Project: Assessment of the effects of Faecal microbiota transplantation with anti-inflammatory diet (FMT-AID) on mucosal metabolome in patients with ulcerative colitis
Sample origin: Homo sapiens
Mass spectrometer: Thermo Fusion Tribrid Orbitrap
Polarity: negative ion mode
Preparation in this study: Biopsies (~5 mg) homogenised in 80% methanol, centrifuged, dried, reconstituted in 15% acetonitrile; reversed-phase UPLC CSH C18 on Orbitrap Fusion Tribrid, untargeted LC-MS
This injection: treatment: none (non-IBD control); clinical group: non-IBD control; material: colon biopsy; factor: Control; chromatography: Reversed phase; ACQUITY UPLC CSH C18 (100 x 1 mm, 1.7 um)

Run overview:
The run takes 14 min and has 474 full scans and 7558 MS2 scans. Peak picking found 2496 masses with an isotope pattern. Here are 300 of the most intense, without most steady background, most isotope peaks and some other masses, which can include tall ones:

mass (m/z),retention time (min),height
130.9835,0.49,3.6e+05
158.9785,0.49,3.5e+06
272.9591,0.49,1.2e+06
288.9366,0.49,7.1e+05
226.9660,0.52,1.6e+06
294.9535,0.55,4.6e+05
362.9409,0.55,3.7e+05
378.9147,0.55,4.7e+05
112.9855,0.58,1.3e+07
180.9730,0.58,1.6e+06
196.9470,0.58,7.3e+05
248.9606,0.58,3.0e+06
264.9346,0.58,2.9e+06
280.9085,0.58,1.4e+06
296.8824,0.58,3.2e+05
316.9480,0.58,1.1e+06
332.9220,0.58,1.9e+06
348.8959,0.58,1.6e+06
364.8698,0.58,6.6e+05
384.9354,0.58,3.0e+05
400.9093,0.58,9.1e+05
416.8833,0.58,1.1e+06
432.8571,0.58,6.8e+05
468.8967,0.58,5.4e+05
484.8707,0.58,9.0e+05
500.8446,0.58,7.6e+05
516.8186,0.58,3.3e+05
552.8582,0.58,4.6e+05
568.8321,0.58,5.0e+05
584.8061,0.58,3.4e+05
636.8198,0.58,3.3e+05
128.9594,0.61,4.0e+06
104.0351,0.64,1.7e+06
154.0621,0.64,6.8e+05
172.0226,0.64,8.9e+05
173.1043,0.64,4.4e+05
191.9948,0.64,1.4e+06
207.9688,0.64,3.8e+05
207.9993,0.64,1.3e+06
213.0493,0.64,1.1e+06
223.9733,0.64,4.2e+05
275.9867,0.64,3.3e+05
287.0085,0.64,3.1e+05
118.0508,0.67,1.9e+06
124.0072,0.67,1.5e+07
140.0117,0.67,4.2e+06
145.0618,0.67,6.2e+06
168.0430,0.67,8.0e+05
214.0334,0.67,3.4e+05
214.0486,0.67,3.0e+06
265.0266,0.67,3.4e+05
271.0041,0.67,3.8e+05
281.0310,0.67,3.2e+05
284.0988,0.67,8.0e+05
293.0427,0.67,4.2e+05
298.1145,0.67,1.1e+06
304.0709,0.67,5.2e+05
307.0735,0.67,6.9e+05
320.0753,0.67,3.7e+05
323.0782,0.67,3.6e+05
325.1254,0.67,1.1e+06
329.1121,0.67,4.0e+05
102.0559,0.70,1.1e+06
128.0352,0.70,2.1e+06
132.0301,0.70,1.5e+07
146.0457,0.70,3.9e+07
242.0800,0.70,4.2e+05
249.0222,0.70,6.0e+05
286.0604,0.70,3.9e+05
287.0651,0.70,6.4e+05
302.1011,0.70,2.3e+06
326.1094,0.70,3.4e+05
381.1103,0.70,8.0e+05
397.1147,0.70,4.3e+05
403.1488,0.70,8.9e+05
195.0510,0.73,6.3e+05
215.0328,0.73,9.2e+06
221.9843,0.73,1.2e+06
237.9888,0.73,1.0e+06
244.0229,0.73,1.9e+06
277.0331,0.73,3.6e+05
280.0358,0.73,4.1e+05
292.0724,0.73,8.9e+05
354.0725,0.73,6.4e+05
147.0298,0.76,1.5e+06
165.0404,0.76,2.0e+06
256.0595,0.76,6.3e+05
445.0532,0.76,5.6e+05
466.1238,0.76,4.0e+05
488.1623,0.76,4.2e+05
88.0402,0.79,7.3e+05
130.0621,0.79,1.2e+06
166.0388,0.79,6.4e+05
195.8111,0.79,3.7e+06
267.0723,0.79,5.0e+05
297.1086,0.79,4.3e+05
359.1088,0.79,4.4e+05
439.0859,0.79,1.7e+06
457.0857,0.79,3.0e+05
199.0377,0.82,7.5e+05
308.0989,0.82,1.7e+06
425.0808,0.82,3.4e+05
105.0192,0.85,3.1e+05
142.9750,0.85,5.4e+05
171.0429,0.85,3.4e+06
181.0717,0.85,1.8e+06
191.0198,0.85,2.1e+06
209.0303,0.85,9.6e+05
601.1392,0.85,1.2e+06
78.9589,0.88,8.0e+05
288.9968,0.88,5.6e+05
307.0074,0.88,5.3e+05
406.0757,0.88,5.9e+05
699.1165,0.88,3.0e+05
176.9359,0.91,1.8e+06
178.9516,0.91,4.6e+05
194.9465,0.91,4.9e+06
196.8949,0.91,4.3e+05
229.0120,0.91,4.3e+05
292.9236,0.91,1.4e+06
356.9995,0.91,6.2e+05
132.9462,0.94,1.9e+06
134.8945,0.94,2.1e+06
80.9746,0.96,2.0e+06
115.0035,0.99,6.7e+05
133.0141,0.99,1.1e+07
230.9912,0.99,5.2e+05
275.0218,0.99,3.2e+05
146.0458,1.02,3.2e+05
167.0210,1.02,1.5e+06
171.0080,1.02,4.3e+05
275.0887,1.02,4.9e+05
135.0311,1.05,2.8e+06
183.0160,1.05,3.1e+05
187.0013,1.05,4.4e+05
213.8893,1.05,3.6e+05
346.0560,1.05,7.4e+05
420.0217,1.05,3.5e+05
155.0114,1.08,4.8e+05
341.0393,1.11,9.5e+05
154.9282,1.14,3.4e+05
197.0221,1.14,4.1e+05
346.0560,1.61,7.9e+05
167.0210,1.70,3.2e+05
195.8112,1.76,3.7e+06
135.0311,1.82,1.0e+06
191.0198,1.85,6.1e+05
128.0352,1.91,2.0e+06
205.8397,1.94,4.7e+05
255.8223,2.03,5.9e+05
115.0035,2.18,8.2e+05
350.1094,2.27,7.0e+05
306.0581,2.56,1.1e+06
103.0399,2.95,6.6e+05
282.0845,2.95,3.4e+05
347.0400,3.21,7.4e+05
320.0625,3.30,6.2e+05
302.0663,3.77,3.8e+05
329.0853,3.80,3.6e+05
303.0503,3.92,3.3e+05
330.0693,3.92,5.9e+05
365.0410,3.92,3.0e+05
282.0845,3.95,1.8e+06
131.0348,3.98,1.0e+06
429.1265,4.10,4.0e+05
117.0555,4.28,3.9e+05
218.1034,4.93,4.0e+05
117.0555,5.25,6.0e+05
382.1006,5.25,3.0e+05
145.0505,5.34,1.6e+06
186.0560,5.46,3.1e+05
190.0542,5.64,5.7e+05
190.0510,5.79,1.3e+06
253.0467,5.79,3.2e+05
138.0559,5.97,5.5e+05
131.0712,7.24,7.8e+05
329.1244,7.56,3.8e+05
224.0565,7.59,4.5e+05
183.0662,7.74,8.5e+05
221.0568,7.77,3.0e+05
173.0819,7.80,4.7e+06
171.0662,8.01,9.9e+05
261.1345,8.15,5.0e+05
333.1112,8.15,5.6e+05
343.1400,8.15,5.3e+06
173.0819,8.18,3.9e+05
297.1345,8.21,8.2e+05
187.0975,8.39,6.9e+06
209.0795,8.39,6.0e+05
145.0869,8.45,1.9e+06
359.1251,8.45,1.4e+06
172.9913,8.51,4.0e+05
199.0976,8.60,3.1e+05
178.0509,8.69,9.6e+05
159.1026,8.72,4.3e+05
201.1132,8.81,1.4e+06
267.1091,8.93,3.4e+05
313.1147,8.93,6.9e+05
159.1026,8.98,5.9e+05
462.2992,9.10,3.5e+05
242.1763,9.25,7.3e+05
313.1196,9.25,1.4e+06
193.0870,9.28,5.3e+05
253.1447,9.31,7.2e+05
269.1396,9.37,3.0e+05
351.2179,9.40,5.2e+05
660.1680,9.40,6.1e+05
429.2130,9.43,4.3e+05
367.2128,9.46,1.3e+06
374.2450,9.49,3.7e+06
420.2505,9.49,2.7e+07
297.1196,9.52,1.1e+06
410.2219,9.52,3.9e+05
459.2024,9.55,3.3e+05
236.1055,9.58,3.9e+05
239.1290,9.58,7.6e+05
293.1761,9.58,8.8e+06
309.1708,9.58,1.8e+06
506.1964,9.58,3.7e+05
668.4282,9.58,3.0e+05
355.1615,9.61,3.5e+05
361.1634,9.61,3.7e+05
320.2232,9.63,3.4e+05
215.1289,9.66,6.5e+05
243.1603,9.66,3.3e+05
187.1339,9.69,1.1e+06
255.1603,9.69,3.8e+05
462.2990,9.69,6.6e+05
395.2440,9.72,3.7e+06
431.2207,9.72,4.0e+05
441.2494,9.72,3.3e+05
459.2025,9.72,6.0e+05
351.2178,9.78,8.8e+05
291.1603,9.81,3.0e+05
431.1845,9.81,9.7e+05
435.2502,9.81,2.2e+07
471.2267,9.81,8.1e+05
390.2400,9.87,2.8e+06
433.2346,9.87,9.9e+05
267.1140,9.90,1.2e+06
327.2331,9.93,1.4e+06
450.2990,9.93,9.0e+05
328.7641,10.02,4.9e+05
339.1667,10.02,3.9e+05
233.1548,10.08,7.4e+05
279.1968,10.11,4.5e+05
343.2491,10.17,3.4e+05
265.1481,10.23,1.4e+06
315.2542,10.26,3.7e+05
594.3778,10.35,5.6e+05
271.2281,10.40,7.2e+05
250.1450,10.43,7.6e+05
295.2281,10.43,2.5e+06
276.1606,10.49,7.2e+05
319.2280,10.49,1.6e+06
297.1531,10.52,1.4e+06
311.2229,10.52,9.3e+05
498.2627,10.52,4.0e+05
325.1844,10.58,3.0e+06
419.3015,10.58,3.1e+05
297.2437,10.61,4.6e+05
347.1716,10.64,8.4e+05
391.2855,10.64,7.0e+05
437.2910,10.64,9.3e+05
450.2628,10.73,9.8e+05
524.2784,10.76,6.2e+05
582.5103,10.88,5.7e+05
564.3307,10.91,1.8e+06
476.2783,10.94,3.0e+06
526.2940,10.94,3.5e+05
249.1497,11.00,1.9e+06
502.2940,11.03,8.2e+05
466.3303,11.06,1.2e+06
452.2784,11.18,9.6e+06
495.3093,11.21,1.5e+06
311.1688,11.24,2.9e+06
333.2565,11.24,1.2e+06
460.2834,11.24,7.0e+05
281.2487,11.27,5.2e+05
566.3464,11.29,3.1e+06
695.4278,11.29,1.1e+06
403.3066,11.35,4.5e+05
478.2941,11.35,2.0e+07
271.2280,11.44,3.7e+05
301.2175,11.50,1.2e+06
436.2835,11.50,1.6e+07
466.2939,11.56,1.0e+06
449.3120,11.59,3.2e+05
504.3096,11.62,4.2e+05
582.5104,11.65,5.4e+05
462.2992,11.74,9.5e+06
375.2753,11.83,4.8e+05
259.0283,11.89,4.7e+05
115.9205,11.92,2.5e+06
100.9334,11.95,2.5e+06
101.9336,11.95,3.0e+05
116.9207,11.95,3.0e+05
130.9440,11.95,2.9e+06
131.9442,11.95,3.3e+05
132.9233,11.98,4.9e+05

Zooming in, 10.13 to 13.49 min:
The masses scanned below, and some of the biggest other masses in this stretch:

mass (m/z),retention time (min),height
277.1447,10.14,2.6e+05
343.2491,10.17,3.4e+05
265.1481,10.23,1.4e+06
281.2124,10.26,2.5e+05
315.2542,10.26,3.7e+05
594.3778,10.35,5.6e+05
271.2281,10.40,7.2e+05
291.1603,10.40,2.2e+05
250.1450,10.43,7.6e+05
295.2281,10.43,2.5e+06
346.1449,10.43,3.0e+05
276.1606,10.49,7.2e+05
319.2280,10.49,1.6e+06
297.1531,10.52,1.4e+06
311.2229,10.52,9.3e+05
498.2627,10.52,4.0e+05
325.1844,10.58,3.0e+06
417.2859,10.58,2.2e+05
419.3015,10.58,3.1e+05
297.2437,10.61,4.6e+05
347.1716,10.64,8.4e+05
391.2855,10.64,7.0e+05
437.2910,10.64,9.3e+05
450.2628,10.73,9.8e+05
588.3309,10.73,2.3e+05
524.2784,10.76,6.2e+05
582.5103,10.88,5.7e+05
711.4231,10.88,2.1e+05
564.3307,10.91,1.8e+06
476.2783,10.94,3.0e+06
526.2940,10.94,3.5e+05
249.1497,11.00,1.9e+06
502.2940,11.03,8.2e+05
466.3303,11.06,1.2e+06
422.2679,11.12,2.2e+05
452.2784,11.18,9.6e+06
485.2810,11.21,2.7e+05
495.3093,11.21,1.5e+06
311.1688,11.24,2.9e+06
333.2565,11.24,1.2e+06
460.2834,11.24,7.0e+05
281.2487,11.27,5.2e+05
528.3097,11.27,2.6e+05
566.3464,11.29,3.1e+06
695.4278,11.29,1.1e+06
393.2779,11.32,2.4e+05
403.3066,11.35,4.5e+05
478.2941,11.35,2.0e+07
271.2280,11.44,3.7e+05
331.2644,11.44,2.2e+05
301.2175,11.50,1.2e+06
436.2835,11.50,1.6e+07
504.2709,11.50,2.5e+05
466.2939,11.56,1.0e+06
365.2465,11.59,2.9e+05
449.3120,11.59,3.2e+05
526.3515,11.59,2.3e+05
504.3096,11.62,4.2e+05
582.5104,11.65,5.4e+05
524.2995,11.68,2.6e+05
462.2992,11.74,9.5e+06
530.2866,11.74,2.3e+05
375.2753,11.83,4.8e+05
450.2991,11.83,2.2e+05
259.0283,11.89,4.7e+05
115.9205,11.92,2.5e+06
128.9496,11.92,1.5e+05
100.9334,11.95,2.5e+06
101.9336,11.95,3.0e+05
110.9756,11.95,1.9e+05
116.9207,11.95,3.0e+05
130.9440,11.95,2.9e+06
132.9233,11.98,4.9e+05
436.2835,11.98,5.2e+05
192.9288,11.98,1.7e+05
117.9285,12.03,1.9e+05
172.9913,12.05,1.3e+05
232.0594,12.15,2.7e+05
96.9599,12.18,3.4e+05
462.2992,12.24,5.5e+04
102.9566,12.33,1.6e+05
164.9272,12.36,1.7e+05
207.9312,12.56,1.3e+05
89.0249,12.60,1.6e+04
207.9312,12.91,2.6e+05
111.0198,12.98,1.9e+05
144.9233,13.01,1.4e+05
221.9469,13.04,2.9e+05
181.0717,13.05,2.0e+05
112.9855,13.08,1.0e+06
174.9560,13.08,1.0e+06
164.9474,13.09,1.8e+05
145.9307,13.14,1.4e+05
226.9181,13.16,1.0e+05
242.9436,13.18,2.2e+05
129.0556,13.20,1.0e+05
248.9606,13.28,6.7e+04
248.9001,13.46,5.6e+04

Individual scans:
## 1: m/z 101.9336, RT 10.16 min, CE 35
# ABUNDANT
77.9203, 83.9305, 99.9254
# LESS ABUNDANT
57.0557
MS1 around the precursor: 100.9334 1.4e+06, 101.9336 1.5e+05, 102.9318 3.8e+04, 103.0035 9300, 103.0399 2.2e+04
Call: Reads as inorganic or metal-containing ion. Estimated probability 0.65.

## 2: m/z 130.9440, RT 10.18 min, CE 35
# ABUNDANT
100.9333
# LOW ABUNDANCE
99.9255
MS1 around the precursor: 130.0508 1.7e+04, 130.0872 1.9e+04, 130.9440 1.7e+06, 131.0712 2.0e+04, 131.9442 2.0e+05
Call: Reads as inorganic or metal-containing ion. Estimated probability 0.80.

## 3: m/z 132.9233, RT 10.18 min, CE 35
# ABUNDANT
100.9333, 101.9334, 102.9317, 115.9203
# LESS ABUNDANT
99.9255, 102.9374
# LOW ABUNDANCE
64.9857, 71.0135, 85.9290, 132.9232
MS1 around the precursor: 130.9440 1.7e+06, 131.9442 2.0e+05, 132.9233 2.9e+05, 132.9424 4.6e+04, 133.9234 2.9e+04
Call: Reads as inorganic or metal-containing ion. Estimated probability 0.80.

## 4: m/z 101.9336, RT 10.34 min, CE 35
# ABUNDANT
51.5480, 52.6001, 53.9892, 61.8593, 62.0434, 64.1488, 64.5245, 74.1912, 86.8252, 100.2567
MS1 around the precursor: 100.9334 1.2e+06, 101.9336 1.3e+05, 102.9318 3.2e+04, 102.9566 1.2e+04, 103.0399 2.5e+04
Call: Reads as inorganic or metal-containing ion. A better scan would help confirm this. Estimated probability 0.78.

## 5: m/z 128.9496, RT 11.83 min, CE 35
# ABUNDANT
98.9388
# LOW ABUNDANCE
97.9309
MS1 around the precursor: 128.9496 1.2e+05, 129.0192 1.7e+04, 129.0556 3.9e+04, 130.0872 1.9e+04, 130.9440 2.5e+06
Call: Reads as inorganic or metal-containing ion. Estimated probability 0.80.

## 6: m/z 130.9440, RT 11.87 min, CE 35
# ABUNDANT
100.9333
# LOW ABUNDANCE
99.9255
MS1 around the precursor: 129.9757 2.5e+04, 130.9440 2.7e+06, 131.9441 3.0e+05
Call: Reads as inorganic or metal-containing ion. Estimated probability 0.80.

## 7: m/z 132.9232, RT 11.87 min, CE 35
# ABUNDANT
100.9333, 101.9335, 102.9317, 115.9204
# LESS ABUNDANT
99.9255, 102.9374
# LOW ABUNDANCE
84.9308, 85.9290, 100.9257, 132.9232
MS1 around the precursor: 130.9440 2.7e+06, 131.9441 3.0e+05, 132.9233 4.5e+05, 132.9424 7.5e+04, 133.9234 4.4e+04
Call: Reads as inorganic or metal-containing ion. Estimated probability 0.80.

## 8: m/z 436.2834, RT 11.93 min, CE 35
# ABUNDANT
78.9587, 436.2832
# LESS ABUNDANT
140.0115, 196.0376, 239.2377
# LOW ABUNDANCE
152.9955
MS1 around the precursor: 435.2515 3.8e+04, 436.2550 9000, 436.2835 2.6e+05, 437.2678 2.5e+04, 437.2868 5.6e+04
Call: Tentatively the lipid LPE O-16:1 (C21H44NO6P, [M-H]-). Estimated probability 0.52.
Fragment ions:
- 436.2832 = C21H43NO6P- (precursor)
- 239.2377 = C16H31O-
- 196.0376 = C5H11NO5P-
- 152.9955 = C3H6O5P-
- 140.0115 = C2H7NO4P-
- 78.9587 = O3P-

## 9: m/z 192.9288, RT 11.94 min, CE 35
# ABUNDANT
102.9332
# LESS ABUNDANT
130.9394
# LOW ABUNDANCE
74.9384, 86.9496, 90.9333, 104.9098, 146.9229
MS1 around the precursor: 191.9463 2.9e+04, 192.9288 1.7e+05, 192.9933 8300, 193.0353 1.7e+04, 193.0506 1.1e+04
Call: Reads as inorganic or metal-containing ion. Estimated probability 0.80.

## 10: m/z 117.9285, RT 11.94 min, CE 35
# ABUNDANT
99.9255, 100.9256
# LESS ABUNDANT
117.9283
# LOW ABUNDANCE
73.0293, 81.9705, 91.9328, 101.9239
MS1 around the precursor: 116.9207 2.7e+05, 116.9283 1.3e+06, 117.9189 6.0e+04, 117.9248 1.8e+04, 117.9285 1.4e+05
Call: Reads as inorganic or metal-containing ion. Estimated probability 0.80.

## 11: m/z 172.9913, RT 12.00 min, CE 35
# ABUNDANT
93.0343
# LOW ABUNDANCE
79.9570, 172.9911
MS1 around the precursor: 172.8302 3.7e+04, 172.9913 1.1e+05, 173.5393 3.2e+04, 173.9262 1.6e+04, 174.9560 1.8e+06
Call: Tentatively Phenylsulfate, O=S(=O)(O)Oc1ccccc1 (C6H6O4S, [M-H]-). Estimated probability 0.50. The spectrum may be mixed.
Fragment ions:
- 172.9911 = C6H5O4S- (precursor)
- 93.0343 = C6H5O- loss of SO3
Chance of each structure for C6H6O4S [M-H]-:
- Phenylsulfate, O=S(=O)(O)Oc1ccccc1, p=0.50
- something else, p=0.50

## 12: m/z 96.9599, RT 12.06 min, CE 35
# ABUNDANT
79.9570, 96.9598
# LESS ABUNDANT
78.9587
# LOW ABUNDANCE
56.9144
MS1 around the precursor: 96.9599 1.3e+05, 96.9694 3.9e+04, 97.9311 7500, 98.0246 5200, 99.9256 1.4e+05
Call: Ion formula HO4S-; adduct and structure open. May be an in-source fragment. Estimated probability 0.98.

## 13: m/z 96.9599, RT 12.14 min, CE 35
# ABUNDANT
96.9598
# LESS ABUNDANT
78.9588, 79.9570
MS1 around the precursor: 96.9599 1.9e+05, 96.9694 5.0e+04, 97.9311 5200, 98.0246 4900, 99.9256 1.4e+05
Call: Ion formula HO4S-; adduct and structure open. May be an in-source fragment. Estimated probability 0.96.

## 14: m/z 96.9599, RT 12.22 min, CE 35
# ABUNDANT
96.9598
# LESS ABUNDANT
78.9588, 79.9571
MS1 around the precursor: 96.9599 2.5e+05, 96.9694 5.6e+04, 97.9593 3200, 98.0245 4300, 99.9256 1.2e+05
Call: Ion formula HO4S-; adduct and structure open. May be an in-source fragment. Estimated probability 0.98.

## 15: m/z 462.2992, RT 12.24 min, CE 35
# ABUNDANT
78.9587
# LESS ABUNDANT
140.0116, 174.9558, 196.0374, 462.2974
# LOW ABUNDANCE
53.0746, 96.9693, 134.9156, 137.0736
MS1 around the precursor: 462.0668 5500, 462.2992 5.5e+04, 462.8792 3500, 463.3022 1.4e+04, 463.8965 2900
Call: Ion formula C23H45NO6P-; adduct and structure open. Estimated probability 0.99.
Fragment ions:
- 462.2974 = C23H45NO6P- (precursor)
- 196.0374 = C5H11NO5P-
- 140.0116 = C2H7NO4P-
- 96.9693 = H2O4P-
- 78.9587 = O3P-

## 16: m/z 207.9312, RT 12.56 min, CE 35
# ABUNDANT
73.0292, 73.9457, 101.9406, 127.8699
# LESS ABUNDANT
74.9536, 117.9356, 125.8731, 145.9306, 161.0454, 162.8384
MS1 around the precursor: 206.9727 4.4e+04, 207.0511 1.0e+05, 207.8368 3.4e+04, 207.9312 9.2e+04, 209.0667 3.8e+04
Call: Reads as inorganic or metal-containing ion. Estimated probability 0.80.

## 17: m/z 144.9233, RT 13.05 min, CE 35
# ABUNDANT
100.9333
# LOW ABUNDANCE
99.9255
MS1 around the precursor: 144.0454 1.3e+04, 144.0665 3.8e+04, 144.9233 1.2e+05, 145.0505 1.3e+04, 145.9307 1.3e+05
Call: Reads as inorganic or metal-containing ion. Estimated probability 0.80.

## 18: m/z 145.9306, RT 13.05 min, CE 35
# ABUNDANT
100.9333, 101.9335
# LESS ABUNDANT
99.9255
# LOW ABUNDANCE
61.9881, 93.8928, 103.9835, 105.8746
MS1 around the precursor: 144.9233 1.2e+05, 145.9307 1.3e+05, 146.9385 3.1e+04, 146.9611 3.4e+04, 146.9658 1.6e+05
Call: Reads as inorganic or metal-containing ion. Estimated probability 0.80.

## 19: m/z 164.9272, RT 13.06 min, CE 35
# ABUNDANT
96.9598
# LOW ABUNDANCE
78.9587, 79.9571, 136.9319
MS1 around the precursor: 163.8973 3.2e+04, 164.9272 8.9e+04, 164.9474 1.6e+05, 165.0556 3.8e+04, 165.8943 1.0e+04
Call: Reads as inorganic or metal-containing ion. Estimated probability 0.80. The spectrum may be mixed.

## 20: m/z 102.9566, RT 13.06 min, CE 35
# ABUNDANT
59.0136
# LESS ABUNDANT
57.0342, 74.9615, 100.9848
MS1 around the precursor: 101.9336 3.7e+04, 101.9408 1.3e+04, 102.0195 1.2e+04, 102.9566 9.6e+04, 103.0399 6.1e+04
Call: Reads as inorganic or metal-containing ion. A better scan would help confirm this. Estimated probability 0.78. The spectrum may be mixed.

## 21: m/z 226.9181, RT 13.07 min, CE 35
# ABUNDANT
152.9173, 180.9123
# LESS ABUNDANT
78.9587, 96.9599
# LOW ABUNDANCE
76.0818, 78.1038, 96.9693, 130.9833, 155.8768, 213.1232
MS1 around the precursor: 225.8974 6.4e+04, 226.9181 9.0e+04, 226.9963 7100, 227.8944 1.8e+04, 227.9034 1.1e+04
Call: Reads as inorganic or metal-containing ion. Estimated probability 0.80.

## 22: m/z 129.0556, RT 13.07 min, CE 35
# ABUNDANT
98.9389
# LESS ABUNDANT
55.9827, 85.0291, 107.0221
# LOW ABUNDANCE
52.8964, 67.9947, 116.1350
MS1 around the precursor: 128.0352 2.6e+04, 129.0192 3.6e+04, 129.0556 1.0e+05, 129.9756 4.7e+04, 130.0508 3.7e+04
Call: Tentative composition C6H9O3-. A better scan would help confirm this. Some main peaks are unassigned, so the spectrum may be mixed.

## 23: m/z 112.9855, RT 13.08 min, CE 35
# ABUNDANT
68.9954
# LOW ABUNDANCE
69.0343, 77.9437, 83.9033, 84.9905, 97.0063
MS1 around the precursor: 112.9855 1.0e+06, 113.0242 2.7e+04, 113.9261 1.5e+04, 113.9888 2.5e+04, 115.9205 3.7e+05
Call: [M-H]- of C2HF3O2, probably Trifluoroacetic acid, O=C(O)C(F)(F)F. Estimated probability 0.81. Likely class: Carboxylic acids and derivatives.
Fragment ions:
- 84.9905 = CF3O- loss of CO
- 68.9954 = CF3- loss of CO2
Chance of each structure for C2HF3O2 [M-H]-:
- Trifluoroacetic acid, O=C(O)C(F)(F)F, p=0.81
- something else, p=0.19

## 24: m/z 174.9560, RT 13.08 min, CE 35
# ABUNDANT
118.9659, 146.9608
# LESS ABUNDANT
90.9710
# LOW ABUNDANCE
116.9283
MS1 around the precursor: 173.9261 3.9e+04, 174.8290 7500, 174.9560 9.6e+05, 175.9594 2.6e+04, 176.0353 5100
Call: Probably not a sample metabolite as such: calcium adduct ion, CaC3H3O6-. Estimated probability 0.89.

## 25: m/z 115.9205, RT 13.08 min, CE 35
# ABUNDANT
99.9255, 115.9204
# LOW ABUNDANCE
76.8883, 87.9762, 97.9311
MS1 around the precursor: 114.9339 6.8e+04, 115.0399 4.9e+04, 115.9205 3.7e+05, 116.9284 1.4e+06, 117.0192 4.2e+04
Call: Reads as inorganic or metal-containing ion. Estimated probability 0.65.

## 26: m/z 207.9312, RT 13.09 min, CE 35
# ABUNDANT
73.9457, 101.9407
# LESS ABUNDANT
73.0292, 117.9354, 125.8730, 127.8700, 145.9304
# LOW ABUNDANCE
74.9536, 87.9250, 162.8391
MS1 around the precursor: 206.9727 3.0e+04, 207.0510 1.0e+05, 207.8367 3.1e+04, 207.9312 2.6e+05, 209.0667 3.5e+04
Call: Reads as inorganic or metal-containing ion. Estimated probability 0.80.

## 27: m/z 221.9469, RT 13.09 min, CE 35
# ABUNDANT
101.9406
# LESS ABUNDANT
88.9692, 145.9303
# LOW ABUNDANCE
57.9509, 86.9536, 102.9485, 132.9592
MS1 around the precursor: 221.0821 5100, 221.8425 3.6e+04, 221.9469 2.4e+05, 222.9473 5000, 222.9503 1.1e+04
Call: Reads as inorganic or metal-containing ion. Estimated probability 0.80.

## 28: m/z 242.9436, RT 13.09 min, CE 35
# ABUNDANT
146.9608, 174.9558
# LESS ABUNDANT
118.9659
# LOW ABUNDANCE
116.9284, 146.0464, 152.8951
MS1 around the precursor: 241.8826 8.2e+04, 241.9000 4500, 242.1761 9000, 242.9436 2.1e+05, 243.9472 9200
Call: Reads as inorganic or metal-containing ion. A better scan would help confirm this. Estimated probability 0.78.

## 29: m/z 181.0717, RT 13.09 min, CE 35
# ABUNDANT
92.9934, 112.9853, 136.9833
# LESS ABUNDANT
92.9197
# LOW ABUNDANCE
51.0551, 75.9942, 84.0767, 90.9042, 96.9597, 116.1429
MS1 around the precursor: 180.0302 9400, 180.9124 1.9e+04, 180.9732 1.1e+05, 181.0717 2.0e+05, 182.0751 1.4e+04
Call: Tentative composition C6H13O6-. Some main peaks are unassigned, so the spectrum may be mixed.

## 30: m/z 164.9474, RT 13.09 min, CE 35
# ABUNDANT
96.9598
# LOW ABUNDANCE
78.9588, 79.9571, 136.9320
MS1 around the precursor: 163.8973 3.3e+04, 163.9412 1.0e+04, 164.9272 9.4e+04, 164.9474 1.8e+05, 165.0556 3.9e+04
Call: Reads as inorganic or metal-containing ion. Estimated probability 0.80.

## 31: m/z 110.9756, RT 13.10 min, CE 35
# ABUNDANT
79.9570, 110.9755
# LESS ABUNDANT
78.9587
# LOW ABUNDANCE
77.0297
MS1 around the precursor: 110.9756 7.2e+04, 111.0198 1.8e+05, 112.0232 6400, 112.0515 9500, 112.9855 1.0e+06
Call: [M-H]- of CH4O4S, probably Methyl bisulfate, COS(=O)(=O)O. Estimated probability 0.76. Likely class: Organic sulfuric acids and derivatives. A better scan would help confirm this. The spectrum may be mixed.
Chance of each structure for CH4O4S [M-H]-:
- Methyl bisulfate, COS(=O)(=O)O, p=0.76
- something else, p=0.24

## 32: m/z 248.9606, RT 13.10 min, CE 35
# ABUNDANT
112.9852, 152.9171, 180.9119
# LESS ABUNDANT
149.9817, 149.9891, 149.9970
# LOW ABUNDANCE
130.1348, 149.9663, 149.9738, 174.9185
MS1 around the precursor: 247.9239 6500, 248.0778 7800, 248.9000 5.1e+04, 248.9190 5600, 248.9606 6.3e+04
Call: Reads as inorganic or metal-containing ion. Estimated probability 0.80.

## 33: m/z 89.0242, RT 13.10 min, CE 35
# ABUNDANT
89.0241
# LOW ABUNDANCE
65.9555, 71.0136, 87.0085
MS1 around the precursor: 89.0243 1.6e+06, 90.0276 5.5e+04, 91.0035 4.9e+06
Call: Tentative composition C3H5O3-.

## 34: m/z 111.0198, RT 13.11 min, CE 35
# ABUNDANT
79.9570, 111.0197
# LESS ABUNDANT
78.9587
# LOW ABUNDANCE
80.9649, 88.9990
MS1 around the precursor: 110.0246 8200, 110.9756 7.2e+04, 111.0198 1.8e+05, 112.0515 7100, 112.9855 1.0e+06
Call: Reads as inorganic or metal-containing ion. Estimated probability 0.80.

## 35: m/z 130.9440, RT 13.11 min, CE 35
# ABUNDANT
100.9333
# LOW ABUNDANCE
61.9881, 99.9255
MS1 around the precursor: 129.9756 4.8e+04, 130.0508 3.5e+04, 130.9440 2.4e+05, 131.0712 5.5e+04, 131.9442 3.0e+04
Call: Reads as inorganic or metal-containing ion. Estimated probability 0.80.

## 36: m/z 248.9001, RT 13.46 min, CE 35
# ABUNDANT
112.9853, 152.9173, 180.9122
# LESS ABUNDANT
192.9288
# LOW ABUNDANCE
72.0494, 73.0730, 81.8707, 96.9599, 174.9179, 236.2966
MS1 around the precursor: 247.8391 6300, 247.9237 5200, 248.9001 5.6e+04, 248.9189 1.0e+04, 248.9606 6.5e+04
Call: Reads as inorganic or metal-containing ion. Estimated probability 0.80. The spectrum may be mixed.

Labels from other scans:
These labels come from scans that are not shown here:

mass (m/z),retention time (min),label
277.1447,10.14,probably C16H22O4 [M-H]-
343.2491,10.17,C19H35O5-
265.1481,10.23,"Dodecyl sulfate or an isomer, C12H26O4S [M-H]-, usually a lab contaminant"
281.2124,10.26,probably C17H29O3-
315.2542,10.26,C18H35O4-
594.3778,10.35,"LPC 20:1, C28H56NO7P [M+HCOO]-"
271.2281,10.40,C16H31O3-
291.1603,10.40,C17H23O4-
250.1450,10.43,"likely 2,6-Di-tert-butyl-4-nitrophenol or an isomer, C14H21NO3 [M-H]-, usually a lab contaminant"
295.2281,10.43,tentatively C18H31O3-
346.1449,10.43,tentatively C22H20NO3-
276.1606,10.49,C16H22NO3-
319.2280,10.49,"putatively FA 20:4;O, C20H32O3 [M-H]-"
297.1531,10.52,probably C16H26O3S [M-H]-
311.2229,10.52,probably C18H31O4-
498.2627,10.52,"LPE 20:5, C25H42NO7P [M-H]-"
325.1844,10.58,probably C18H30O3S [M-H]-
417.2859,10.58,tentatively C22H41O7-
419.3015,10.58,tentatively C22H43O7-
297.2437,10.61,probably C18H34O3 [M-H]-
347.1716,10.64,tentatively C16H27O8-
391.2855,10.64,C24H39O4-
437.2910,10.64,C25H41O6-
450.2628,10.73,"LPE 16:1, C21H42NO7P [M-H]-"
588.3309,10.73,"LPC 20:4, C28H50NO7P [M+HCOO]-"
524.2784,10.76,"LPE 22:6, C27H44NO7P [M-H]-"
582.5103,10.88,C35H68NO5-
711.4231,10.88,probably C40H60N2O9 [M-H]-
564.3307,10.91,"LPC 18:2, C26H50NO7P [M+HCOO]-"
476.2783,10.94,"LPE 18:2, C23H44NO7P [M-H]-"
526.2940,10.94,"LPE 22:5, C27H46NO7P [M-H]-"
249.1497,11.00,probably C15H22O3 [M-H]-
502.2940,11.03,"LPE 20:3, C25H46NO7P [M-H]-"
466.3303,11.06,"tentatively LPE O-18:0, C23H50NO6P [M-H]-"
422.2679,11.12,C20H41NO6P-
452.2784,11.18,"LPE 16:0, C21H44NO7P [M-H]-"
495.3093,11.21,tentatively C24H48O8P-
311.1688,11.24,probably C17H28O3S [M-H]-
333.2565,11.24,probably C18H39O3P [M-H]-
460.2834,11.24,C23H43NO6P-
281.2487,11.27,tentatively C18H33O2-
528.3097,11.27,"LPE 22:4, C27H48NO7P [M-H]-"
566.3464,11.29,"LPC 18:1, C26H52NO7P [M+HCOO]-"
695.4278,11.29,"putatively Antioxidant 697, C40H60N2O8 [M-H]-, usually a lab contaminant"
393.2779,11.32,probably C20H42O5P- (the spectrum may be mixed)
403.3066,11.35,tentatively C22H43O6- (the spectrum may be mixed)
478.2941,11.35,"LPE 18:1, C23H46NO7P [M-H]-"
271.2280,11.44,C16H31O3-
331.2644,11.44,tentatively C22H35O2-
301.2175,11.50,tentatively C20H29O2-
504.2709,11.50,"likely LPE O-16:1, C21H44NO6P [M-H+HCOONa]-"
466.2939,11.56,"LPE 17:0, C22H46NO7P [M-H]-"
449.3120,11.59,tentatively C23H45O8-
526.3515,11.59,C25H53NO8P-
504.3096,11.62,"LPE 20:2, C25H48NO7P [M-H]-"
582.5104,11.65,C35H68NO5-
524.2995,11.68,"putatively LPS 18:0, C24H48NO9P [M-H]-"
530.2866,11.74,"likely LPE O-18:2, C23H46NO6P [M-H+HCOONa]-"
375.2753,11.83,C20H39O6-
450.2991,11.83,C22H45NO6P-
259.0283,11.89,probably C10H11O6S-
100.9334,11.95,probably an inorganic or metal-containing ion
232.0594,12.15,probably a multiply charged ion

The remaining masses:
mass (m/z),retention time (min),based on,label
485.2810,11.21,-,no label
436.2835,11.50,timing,probably [M-H]- of the molecule that gives 504.2709 (likely LPE O-16:1)
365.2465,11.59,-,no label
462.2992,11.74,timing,probably [M-H]- of the molecule that gives 530.2866 (likely LPE O-18:2)
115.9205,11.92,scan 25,probably an inorganic or metal-containing ion
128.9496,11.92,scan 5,probably an inorganic or metal-containing ion
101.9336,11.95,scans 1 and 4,probably an inorganic or metal-containing ion
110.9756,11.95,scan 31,"likely Methyl bisulfate, CH4O4S [M-H]- (the spectrum may be mixed)"
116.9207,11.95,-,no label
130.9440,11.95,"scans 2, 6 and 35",probably an inorganic or metal-containing ion
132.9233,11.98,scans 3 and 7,probably an inorganic or metal-containing ion
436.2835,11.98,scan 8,"tentatively LPE O-16:1, C21H44NO6P [M-H]-"
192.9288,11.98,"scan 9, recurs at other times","probably an inorganic or metal-containing ion (perhaps background, or a peak's tail)"
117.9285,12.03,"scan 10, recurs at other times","probably an inorganic or metal-containing ion (perhaps background, or a peak's tail)"
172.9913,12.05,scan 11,"tentatively Phenylsulfate, C6H6O4S [M-H]- (the spectrum may be mixed)"
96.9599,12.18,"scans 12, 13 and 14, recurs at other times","probably HO4S- (perhaps background, or a peak's tail)"
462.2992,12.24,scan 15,C23H45NO6P-
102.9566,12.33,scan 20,probably an inorganic or metal-containing ion
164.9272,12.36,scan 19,probably an inorganic or metal-containing ion
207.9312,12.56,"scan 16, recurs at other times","probably an inorganic or metal-containing ion (perhaps background, or a peak's tail)"
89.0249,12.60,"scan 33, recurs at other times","tentatively C3H5O3- (perhaps background, or a peak's tail)"
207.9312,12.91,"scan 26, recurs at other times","probably an inorganic or metal-containing ion (perhaps background, or a peak's tail)"
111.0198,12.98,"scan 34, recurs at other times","probably an inorganic or metal-containing ion (perhaps background, or a peak's tail)"
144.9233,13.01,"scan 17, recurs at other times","probably an inorganic or metal-containing ion (perhaps background, or a peak's tail)"
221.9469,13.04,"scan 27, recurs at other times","probably an inorganic or metal-containing ion (perhaps background, or a peak's tail)"
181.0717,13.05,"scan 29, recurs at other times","tentatively C6H13O6- (the spectrum may be mixed) (perhaps background, or a peak's tail)"
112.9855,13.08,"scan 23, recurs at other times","likely Trifluoroacetic acid, C2HF3O2 [M-H]-, usually a lab contaminant (perhaps background, or a peak's tail)"
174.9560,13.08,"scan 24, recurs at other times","probably a calcium adduct ion (perhaps background, or a peak's tail)"
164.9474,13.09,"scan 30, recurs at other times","probably an inorganic or metal-containing ion (perhaps background, or a peak's tail)"
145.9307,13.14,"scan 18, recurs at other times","probably an inorganic or metal-containing ion (perhaps background, or a peak's tail)"
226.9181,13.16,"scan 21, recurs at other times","probably an inorganic or metal-containing ion (perhaps background, or a peak's tail)"
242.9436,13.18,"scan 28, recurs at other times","probably an inorganic or metal-containing ion (perhaps background, or a peak's tail)"
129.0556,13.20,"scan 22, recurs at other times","tentatively C6H9O3- (the spectrum may be mixed) (perhaps background, or a peak's tail)"
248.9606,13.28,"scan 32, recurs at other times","probably an inorganic or metal-containing ion (perhaps background, or a peak's tail)"
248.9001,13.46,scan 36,probably an inorganic or metal-containing ion

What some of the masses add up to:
- At 11.50 min, 2 masses probably come from one molecule, likely LPE O-16:1 (C21H44NO6P): 504.2709 [M-H+HCOONa]- and 436.2835 [M-H]-.
- At 11.74 min, 2 masses probably come from one molecule, likely LPE O-18:2 (C23H46NO6P): 530.2866 [M-H+HCOONa]- and 462.2992 [M-H]-.